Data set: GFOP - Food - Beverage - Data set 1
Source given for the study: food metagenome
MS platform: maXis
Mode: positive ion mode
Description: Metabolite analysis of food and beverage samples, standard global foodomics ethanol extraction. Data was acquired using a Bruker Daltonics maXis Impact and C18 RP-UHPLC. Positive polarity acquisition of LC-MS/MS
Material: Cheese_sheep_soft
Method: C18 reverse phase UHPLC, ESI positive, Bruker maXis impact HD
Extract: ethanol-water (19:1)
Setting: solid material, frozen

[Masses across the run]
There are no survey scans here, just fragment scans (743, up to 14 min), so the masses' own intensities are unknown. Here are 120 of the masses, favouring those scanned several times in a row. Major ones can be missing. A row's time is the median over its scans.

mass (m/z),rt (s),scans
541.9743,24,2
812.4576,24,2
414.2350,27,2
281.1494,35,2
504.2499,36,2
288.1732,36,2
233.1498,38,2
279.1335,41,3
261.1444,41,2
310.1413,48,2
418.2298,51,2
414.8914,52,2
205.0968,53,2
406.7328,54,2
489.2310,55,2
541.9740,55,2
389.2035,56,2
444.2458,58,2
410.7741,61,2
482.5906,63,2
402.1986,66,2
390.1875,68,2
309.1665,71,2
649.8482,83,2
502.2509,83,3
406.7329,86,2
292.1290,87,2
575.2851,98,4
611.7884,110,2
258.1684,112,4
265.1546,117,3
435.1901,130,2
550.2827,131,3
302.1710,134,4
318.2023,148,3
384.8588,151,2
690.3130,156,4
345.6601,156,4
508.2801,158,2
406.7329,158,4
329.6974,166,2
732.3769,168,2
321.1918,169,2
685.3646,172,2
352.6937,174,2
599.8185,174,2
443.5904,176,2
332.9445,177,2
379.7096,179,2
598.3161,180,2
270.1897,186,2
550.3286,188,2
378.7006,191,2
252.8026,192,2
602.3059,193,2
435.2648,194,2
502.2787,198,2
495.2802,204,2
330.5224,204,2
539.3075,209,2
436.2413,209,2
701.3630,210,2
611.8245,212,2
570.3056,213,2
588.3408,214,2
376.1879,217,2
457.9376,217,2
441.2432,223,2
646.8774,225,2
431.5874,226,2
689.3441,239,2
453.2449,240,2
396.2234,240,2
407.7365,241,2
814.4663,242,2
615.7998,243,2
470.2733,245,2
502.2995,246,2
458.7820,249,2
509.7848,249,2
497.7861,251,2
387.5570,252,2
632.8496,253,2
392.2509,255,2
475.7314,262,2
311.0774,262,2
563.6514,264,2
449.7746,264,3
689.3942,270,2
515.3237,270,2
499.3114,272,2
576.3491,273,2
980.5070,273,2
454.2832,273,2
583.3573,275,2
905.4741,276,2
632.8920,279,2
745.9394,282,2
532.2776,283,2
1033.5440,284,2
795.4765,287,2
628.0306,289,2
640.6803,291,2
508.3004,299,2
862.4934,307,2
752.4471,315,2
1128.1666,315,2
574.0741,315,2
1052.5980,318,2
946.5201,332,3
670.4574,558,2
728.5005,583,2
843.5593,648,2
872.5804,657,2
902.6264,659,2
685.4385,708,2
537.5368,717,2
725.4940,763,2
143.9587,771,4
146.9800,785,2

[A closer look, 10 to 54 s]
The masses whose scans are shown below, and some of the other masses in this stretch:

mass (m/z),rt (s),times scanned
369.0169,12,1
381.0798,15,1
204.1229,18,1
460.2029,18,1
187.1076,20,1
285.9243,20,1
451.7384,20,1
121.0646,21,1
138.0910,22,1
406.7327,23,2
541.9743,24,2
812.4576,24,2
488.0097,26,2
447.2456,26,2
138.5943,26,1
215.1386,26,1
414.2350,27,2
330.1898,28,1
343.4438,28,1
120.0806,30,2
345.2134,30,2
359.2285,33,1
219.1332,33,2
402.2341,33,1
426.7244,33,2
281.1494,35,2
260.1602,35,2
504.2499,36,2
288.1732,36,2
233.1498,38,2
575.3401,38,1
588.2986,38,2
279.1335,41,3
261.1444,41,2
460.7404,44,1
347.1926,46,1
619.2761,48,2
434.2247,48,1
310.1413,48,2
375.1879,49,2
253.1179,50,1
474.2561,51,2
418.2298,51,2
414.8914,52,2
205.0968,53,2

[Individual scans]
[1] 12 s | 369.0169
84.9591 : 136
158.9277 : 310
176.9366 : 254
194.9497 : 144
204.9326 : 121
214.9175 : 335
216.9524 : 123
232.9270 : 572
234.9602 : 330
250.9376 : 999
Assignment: Likely inorganic or metal-containing ion. Estimated probability 0.80.

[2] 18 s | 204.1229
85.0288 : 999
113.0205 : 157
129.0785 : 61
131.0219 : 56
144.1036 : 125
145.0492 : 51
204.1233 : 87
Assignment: Best structure, with high confidence: Acetylcarnitine, CC(=O)OC(CC(=O)O)C[N+](C)(C)C (C9H18NO4, [M]+). A better scan would help confirm this. Estimated probability 0.90.
Fragment ions:
- 85.0288: C4H5O2+ acylcarnitine marker
- 145.0492: C6H9O4+ (piece *CC(CC(=O)O)OC(C)=O)
- 204.1233: C9H18NO4+ (precursor)
Structure candidates for C9H18NO4 [M]+, most likely first:
- Acetylcarnitine, CC(=O)OC(CC(=O)O)C[N+](C)(C)C 90%
- not listed 10%

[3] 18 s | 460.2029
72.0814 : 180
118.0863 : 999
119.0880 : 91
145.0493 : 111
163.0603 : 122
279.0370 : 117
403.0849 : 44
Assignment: Low-mass fragments fit 118.0863 C5H12NO2+, 72.0814 C4H10N+.

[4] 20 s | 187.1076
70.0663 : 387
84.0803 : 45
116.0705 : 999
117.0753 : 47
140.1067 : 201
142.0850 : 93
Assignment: [M+H]+ of C8H14N2O3; probably Alanyl-proline, CC(N)C(=O)N1CCCC1C(=O)O or a near isomer. Estimated probability 0.72. Likely class: Carboxylic acids and derivatives.
Fragment ions:
- 84.0803: C5H10N+
- 116.0705: C5H10NO2+ (C3H5NO lost)

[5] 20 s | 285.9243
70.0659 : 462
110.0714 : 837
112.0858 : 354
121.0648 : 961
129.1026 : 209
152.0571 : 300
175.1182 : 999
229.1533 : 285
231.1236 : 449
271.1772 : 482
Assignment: Low-mass fragments fit 70.0659 C4H8N+.

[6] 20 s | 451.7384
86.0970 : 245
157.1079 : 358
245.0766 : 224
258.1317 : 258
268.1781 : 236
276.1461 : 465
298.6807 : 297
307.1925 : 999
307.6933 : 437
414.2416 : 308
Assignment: Low-mass fragments fit 157.1079 C6H13N4O+, 86.0970 C5H12N+.

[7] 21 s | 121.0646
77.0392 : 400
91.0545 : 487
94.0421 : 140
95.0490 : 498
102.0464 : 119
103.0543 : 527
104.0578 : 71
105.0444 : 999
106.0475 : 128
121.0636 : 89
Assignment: Ion formula C8H9O+; adduct and structure open. Estimated probability 1.00.
Fragment ions:
- 77.0392: C6H5+ (C2H4O lost)
- 91.0545: C7H7+ (CH2O lost)
- 94.0421: C6H6O+•
- 95.0490: C6H7O+ (C2H2 lost)
- 102.0464: C8H6+•
- 103.0543: C8H7+ (H2O lost)
- 121.0636: C8H9O+ (precursor)

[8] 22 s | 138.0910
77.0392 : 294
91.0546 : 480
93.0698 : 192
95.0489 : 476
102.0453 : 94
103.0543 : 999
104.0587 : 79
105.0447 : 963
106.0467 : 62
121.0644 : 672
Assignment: Ion formula C8H12NO+; adduct and structure open. Estimated probability 1.00. Likely class: Benzene and substituted derivatives.
Fragment ions:
- 77.0392: C6H5+ (C2H7NO lost)
- 91.0546: C7H7+ (CH5NO lost)
- 93.0698: C7H9+ (CH3NO lost)
- 95.0489: C6H7O+ (C2H5N lost)
- 103.0543: C8H7+ (H2O + NH3 lost)
- 121.0644: C8H9O+ (NH3 lost)

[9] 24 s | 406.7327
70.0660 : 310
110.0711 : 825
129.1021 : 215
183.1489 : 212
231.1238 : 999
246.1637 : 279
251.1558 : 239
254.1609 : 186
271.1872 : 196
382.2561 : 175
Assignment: Low-mass fragments fit 70.0660 C4H8N+.

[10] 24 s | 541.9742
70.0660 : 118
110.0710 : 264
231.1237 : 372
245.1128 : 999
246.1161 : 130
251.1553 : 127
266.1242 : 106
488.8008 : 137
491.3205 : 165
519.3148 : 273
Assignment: Low-mass fragments fit 70.0660 C4H8N+.

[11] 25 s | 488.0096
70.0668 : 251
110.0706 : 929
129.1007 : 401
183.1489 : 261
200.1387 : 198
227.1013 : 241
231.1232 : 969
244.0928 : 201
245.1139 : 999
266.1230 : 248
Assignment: Low-mass fragments fit 110.0706 C5H8N3+.

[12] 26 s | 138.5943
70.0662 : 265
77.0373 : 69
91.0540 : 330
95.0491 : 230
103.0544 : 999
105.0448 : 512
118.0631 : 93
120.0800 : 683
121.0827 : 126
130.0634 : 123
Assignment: Not annotated.

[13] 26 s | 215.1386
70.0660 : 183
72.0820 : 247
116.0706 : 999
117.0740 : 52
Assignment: [M+H]+ of C10H18N2O3; probably Valylproline, CC(C)C(N)C(=O)N1CCCC1C(=O)O or a near isomer. Estimated probability 0.76. Likely class: Carboxylic acids and derivatives.
Fragment ions:
- 70.0660: C4H8N+
- 116.0706: C5H10NO2+ (C5H9NO lost)

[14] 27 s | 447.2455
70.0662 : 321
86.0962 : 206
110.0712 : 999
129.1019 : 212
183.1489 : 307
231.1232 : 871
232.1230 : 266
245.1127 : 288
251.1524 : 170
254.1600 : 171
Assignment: Low-mass fragments fit 86.0962 C5H12N+.

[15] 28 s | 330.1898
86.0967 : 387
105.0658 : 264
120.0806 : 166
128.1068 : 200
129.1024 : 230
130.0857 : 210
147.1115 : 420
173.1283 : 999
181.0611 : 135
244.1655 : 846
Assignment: Low-mass fragments fit 129.1024 C6H13N2O+, 120.0806 C8H10N+, 86.0967 C5H12N+.

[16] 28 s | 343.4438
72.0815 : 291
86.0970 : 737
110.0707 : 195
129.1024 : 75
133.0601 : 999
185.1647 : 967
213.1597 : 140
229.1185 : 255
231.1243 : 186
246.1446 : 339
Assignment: Low-mass fragments fit 129.1024 C6H13N2O+, 110.0707 C5H8N3+, 86.0970 C5H12N+, 72.0815 C4H10N+.

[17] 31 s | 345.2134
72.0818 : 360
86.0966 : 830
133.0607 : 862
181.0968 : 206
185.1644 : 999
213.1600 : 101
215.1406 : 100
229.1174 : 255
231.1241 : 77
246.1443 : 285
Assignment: Ion C15H29N4O5+, likely [M+H]+ of C15H28N4O5; structure open. Estimated probability 0.98. Likely class: Polypeptides.
Fragment ions:
- 86.0966: C5H12N+
- 133.0607: C4H9N2O3+
- 181.0968: C9H13N2O2+
- 185.1644: C10H21N2O+
- 213.1600: C11H21N2O2+
- 215.1406: C13H17N3+•
- 229.1174: C10H17N2O4+
- 246.1443: C10H20N3O4+ (C5H9NO lost)
Structure candidates for C15H28N4O5 [M+H]+, most likely first:
- Val-Leu-Asn, CC(C)CC(NC(=O)C(N)C(C)C)C(=O)NC(CC(N)=O)C(=O)O 21%
- Val-Ile-Asn, CCC(C)C(NC(=O)C(N)C(C)C)C(=O)NC(CC(N)=O)C(=O)O 8%
- not listed 71%

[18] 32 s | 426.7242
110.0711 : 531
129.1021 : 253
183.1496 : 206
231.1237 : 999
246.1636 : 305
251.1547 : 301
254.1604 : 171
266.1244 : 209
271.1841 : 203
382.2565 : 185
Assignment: No annotation.

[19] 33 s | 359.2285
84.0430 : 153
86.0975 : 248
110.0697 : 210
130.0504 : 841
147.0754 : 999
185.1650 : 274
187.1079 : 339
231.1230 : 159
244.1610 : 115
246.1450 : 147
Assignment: Ion C16H31N4O5+, likely [M+H]+ of C16H30N4O5; structure open. Estimated probability 0.76.
Fragment ions:
- 130.0504: C5H8NO3+
- 147.0754: C5H11N2O3+
- 185.1650: C10H21N2O+
- 187.1079: C8H15N2O3+
- 231.1230: C11H19O5+
- 246.1450: C10H20N3O4+
Structure candidates for C16H30N4O5 [M+H]+, most likely first:
- Leu-Val-Gln, CC(C)CC(N)C(=O)NC(C(=O)NC(CCC(N)=O)C(=O)O)C(C)C 22%
- Ile-Val-Gln, CCC(C)C(N)C(=O)NC(C(=O)NC(CCC(N)=O)C(=O)O)C(C)C 10%
- Val-Ile-Gln, CCC(C)C(NC(=O)C(N)C(C)C)C(=O)NC(CCC(N)=O)C(=O)O 8%
- Val-Leu-Gln, CC(C)CC(NC(=O)C(N)C(C)C)C(=O)NC(CCC(N)=O)C(=O)O 4%
- not listed 56%

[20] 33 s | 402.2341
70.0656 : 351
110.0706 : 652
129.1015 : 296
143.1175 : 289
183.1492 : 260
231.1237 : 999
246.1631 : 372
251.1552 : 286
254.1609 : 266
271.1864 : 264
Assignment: Ion C17H32N5O6+, likely [M+H]+ of C17H31N5O6; structure open. Estimated probability 0.74.
Fragment ions:
- 70.0656: C4H8N+
- 110.0706: C5H8N3+
- 129.1015: C6H13N2O+
- 143.1175: C7H15N2O+
- 183.1492: C10H19N2O+
- 231.1237: C11H19O5+

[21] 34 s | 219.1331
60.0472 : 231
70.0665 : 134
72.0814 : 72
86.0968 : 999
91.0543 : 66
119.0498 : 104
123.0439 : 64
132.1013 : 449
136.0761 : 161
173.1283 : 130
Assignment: Ion C9H19N2O4+, likely [M+H]+ of C9H18N2O4; structure open. Estimated probability 0.94. Likely class: Carboxylic acids and derivatives.
Fragment ions:
- 72.0814: C4H10N+
- 86.0968: C5H12N+
- 91.0543: C7H7+
- 119.0498: C8H7O+
- 123.0439: C7H7O2+
- 132.1013: C6H14NO2+ (C3H5NO2 lost)
- 136.0761: C8H10NO+
- 173.1283: C8H17N2O2+ (CH2O2 lost)

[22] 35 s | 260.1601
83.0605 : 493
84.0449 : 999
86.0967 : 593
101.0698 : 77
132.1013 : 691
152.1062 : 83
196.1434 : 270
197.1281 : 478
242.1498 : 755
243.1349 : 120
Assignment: Ion formula C11H22N3O4+; adduct and structure open. Estimated probability 1.00. Likely class: Carboxylic acids and derivatives.
Fragment ions:
- 83.0605: C4H7N2+
- 84.0449: C4H6NO+
- 86.0967: C5H12N+
- 101.0698: C4H9N2O+
- 132.1013: C6H14NO2+
- 152.1062: C9H14NO+
- 196.1434: C10H18N3O+ (CH2O2 + H2O lost)
- 197.1281: C10H17N2O2+ (CH5NO2 lost)
- 242.1498: C11H20N3O3+ (H2O lost)
- 243.1349: C11H19N2O4+ (NH3 lost)

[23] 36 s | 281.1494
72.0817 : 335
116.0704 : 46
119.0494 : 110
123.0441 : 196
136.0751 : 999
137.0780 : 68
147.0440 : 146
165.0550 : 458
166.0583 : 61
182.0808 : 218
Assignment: Ion C14H21N2O4+, likely [M+H]+ of C14H20N2O4; structure open. Estimated probability 0.99. Likely class: Carboxylic acids and derivatives.
Fragment ions:
- 116.0704: C5H10NO2+
- 119.0494: C8H7O+
- 123.0441: C7H7O2+
- 136.0751: C8H10NO+
- 147.0440: C9H7O2+
- 165.0550: C9H9O3+
- 182.0808: C9H12NO3+ (C5H9NO lost)

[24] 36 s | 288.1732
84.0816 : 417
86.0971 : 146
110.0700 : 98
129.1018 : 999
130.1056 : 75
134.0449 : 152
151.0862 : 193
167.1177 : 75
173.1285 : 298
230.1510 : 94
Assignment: Low-mass fragments fit 86.0971 C5H12N+, 84.0816 C5H10N+.

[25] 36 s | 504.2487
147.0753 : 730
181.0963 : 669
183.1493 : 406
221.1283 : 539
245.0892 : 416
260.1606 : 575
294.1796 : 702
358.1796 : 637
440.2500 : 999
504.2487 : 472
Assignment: Ion C21H38N5O7S+, likely [M+H]+ of C21H37N5O7S; structure open. Estimated probability 0.98. Likely class: Polypeptides.
Fragment ions:
- 147.0753: C5H11N2O3+
- 181.0963: C9H13N2O2+
- 183.1493: C10H19N2O+
- 221.1283: C12H17N2O2+
- 260.1606: C11H22N3O4+
- 294.1796: C15H24N3O3+
- 358.1796: C16H28N3O4S+
- 440.2500: C20H34N5O6+ (CH4OS lost)
- 504.2487: C21H38N5O7S+ (precursor)
Structure candidates for C21H37N5O7S [M+H]+, most likely first:
- CCC(C)C(NC(=O)C1CCCN1C(=O)C(N)CCS(C)=O)C(=O)NC(CCC(N)=O)C(=O)O (in silico) 7%
- CC(C)CC(NC(=O)C1CCCN1C(=O)C(N)CCS(C)=O)C(=O)NC(CCC(N)=O)C(=O)O (in silico) 6%
- not listed 87%

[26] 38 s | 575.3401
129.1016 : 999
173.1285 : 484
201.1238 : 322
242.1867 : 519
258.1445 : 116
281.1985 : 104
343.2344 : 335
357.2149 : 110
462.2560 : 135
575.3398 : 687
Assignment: Ion formula probably C25H47N6O9+. Estimated probability 0.85.
Fragment ions:
- 129.1016: C6H13N2O+
- 173.1285: C8H17N2O2+
- 201.1238: C9H17N2O3+
- 242.1867: C12H24N3O2+
- 258.1445: C11H20N3O4+
- 343.2344: C16H31N4O4+
- 462.2560: C19H36N5O8+
- 575.3398: C25H47N6O9+ (precursor)
Structure candidates for C25H46N6O9 [M+H]+, most likely first:
- CC(C)CC(N)C(=O)NC(C(=O)NC(CCCCN)C(=O)NC(C(=O)NC(CC(=O)O)C(=O)O)C(C)C)C(C)O 10%
- CC(C)CC(NC(=O)C(CO)NC(=O)C(CC(=O)O)NC(=O)C(CC(C)C)NC(=O)C(N)CCCCN)C(=O)O (in silico) 4%
- not listed 86%

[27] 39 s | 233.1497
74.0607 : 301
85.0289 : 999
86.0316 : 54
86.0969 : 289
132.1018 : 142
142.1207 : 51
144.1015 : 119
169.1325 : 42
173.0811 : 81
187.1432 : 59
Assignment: Ion C10H21N2O4+, likely [M+H]+ of C10H20N2O4; structure open. Estimated probability 0.98. Likely class: Carboxylic acids and derivatives.
Fragment ions:
- 74.0607: C3H8NO+
- 85.0289: C4H5O2+
- 86.0969: C5H12N+
- 132.1018: C6H14NO2+
- 144.1015: C7H14NO2+ (C3H7NO2 lost)
- 169.1325: C9H17N2O+ (CH2O2 + H2O lost)
- 173.0811: C8H13O4+ (C2H8N2 lost)
- 187.1432: C9H19N2O2+ (CH2O2 lost)

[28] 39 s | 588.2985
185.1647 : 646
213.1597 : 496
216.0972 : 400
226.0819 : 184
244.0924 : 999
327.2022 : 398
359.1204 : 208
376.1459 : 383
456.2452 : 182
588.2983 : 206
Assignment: Ion C24H42N7O10+, likely [M+H]+ of C24H41N7O10; structure open. Estimated probability 1.00. Likely class: Carboxylic acids and derivatives.
Fragment ions:
- 185.1647: C10H21N2O+
- 213.1597: C11H21N2O2+
- 216.0972: C8H14N3O4+
- 359.1204: C13H19N4O8+
- 376.1459: C13H22N5O8+
- 456.2452: C20H34N5O7+
- 588.2983: C24H42N7O10+ (precursor)

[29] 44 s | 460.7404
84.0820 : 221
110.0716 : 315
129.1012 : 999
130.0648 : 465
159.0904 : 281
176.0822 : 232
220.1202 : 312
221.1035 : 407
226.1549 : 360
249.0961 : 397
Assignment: Low-mass fragments fit 130.0648 C9H8N+.

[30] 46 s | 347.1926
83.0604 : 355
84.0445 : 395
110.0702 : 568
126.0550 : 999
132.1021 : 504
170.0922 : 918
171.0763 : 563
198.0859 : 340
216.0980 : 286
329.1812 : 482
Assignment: Ion C14H27N4O6+, likely [M+H]+ of C14H26N4O6; structure open. Estimated probability 0.94.
Fragment ions:
- 83.0604: C4H7N2+
- 84.0445: C4H6NO+
- 110.0702: C5H8N3+
- 126.0550: C6H8NO2+
- 132.1021: C6H14NO2+
- 170.0922: C7H12N3O2+
- 171.0763: C7H11N2O3+
- 198.0859: C8H12N3O3+
- 216.0980: C8H14N3O4+
- 329.1812: C14H25N4O5+ (H2O lost)

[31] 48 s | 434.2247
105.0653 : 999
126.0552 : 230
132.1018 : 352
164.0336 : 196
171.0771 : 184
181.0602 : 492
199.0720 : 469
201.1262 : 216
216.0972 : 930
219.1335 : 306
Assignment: Ion C17H32N5O8+, likely [M+H]+ of C17H31N5O8; structure open. Estimated probability 0.97. Likely class: Polypeptides.
Fragment ions:
- 105.0653: C3H9N2O2+
- 126.0552: C6H8NO2+
- 132.1018: C6H14NO2+
- 164.0336: C8H6NO3+
- 171.0771: C7H11N2O3+
- 181.0602: C8H9N2O3+
- 199.0720: C8H11N2O4+
- 201.1262: C14H17O+
- 216.0972: C8H14N3O4+
- 219.1335: C9H19N2O4+
Structure candidates for C17H31N5O8 [M+H]+, most likely first:
- CC(C)CC(NC(=O)C(CO)NC(=O)C(CCC(N)=O)NC(=O)C(N)CO)C(=O)O (in silico) 15%
- not listed 85%

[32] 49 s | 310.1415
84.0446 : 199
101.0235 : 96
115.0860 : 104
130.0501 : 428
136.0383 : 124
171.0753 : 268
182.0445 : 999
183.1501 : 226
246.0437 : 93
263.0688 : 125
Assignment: Low-mass fragments fit 130.0501 C5H8NO3+, 115.0860 C5H11N2O+, 101.0235 C4H5O3+, 84.0446 C4H6NO+.

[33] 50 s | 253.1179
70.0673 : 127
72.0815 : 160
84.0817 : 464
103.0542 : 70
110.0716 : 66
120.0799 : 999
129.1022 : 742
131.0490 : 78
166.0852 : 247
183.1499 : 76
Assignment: [M+H]+ of C12H16N2O4; a weak lead is Ser-phe, NC(CO)C(=O)NC(Cc1ccccc1)C(=O)O or something close to it. Estimated probability 0.66. Likely class: Carboxylic acids and derivatives.
Fragment ions:
- 72.0815: C4H10N+
- 84.0817: C5H10N+
- 103.0542: C8H7+
- 120.0799: C8H10N+
- 129.1022: C6H13N2O+
- 131.0490: C9H7O+
- 166.0852: C9H12NO2+ (C3H5NO2 lost)
Structure candidates for C12H16N2O4 [M+H]+, most likely first:
- Ser-phe, NC(CO)C(=O)NC(Cc1ccccc1)C(=O)O 34%
- H-Phe-Ser-OH, NC(Cc1ccccc1)C(=O)NC(CO)C(=O)O 3%
- not listed 63%

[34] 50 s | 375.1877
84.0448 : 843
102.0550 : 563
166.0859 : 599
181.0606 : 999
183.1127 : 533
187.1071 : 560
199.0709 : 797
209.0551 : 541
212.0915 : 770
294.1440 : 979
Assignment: [M+H]+ of C15H26N4O7; a weak lead is Glu-Asn-Leu, CC(C)CC(NC(=O)C(CC(N)=O)NC(=O)C(N)CCC(=O)O)C(=O)O or something close to it. Estimated probability 0.51.
Fragment ions:
- 84.0448: C4H6NO+
- 102.0550: C4H8NO2+
- 166.0859: C9H12NO2+
- 181.0606: C8H9N2O3+
- 183.1127: C9H15N2O2+
- 187.1071: C8H15N2O3+
- 199.0709: C8H11N2O4+
- 212.0915: C10H14NO4+
- 294.1440: C14H20N3O4+
Structure candidates for C15H26N4O7 [M+H]+, most likely first:
- Glu-Asn-Leu, CC(C)CC(NC(=O)C(CC(N)=O)NC(=O)C(N)CCC(=O)O)C(=O)O 21%
- Glu-Asn-Ile, CCC(C)C(NC(=O)C(CC(N)=O)NC(=O)C(N)CCC(=O)O)C(=O)O 7%
- not listed 72%

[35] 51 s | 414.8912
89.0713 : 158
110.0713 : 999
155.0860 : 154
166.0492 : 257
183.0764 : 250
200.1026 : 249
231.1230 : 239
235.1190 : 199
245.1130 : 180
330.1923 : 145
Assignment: Low-mass fragments fit 155.0860 C12H11+, 89.0713 C3H9N2O+.

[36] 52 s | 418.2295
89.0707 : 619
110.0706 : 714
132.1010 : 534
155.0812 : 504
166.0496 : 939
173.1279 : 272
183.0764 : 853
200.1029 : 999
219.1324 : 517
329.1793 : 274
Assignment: Ion C17H32N5O7+, likely [M+H]+ of C17H31N5O7; structure open. Estimated probability 0.99. Likely class: Polypeptides.
Fragment ions:
- 89.0707: C3H9N2O+
- 110.0706: C5H8N3+
- 132.1010: C6H14NO2+
- 155.0812: C7H11N2O2+
- 166.0496: C8H8NO3+
- 173.1279: C8H17N2O2+
- 183.0764: C8H11N2O3+
- 200.1029: C8H14N3O3+
Structure candidates for C17H31N5O7 [M+H]+, most likely first:
- CC(C)CC(NC(=O)C(CO)NC(=O)C(CCC(N)=O)NC(=O)C(C)N)C(=O)O (in silico) 13%
- CCC(C)C(NC(=O)C(CO)NC(=O)C(CCC(N)=O)NC(=O)C(C)N)C(=O)O (in silico) 4%
- not listed 83%

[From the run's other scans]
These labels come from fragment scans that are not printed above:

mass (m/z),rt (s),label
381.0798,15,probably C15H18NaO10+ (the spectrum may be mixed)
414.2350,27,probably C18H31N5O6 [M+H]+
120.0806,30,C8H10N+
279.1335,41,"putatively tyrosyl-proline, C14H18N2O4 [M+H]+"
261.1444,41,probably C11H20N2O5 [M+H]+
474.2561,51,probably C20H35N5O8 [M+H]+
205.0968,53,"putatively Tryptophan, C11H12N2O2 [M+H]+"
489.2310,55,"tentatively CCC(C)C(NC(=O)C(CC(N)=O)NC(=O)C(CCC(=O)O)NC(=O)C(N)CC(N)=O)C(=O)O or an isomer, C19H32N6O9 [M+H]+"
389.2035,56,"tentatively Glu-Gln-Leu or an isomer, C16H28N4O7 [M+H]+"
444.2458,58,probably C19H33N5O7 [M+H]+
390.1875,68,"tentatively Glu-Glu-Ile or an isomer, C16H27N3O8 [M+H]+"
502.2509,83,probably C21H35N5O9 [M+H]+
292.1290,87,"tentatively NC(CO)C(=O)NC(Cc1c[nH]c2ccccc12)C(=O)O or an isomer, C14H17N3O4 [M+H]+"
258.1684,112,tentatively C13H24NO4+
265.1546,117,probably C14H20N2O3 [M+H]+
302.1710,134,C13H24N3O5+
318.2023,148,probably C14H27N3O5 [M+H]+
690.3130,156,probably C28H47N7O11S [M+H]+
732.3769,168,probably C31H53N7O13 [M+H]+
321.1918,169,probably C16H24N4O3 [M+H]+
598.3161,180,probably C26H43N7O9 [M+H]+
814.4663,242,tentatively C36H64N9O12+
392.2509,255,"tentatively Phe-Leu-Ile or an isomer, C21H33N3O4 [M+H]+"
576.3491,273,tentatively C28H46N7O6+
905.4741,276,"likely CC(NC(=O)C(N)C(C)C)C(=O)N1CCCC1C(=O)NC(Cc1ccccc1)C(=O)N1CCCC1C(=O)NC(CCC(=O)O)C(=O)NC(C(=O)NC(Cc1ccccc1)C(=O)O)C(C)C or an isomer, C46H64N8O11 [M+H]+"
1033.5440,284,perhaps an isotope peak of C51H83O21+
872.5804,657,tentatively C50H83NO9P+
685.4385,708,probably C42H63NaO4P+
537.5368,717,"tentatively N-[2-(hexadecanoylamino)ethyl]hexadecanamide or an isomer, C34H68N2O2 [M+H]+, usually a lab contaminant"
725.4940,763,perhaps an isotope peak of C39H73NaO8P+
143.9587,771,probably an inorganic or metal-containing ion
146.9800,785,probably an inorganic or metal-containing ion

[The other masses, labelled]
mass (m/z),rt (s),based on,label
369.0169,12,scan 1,probably an inorganic or metal-containing ion
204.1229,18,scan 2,"likely Acetylcarnitine, C9H18NO4 [M]+"
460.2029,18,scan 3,unlabelled
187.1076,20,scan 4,"likely Alanyl-proline or an isomer, C8H14N2O3 [M+H]+"
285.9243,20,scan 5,unlabelled
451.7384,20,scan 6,unlabelled
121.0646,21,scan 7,C8H9O+
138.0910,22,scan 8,C8H12NO+
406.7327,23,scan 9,unlabelled
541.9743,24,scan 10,unlabelled
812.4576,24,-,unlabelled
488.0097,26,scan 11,unlabelled
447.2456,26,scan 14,unlabelled
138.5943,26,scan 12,unlabelled
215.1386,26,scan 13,"likely Valylproline or an isomer, C10H18N2O3 [M+H]+"
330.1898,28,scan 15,unlabelled
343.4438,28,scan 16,unlabelled
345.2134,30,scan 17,probably C15H28N4O5 [M+H]+
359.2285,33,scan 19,probably C16H30N4O5 [M+H]+
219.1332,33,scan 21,probably C9H18N2O4 [M+H]+
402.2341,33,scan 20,probably C17H31N5O6 [M+H]+
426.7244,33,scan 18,unlabelled
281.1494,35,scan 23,probably C14H20N2O4 [M+H]+
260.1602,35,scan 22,C11H22N3O4+
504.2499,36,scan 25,probably C21H37N5O7S [M+H]+
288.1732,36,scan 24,unlabelled
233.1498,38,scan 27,probably C10H20N2O4 [M+H]+
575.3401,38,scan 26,tentatively C25H47N6O9+
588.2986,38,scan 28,probably C24H41N7O10 [M+H]+
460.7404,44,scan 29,unlabelled
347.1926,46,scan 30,probably C14H26N4O6 [M+H]+
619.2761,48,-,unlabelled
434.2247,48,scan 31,probably C17H31N5O8 [M+H]+
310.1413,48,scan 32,unlabelled
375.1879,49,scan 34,"tentatively Glu-Asn-Leu or an isomer, C15H26N4O7 [M+H]+"
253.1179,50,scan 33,"tentatively Ser-phe or an isomer, C12H16N2O4 [M+H]+"
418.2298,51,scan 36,probably C17H31N5O7 [M+H]+
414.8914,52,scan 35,unlabelled
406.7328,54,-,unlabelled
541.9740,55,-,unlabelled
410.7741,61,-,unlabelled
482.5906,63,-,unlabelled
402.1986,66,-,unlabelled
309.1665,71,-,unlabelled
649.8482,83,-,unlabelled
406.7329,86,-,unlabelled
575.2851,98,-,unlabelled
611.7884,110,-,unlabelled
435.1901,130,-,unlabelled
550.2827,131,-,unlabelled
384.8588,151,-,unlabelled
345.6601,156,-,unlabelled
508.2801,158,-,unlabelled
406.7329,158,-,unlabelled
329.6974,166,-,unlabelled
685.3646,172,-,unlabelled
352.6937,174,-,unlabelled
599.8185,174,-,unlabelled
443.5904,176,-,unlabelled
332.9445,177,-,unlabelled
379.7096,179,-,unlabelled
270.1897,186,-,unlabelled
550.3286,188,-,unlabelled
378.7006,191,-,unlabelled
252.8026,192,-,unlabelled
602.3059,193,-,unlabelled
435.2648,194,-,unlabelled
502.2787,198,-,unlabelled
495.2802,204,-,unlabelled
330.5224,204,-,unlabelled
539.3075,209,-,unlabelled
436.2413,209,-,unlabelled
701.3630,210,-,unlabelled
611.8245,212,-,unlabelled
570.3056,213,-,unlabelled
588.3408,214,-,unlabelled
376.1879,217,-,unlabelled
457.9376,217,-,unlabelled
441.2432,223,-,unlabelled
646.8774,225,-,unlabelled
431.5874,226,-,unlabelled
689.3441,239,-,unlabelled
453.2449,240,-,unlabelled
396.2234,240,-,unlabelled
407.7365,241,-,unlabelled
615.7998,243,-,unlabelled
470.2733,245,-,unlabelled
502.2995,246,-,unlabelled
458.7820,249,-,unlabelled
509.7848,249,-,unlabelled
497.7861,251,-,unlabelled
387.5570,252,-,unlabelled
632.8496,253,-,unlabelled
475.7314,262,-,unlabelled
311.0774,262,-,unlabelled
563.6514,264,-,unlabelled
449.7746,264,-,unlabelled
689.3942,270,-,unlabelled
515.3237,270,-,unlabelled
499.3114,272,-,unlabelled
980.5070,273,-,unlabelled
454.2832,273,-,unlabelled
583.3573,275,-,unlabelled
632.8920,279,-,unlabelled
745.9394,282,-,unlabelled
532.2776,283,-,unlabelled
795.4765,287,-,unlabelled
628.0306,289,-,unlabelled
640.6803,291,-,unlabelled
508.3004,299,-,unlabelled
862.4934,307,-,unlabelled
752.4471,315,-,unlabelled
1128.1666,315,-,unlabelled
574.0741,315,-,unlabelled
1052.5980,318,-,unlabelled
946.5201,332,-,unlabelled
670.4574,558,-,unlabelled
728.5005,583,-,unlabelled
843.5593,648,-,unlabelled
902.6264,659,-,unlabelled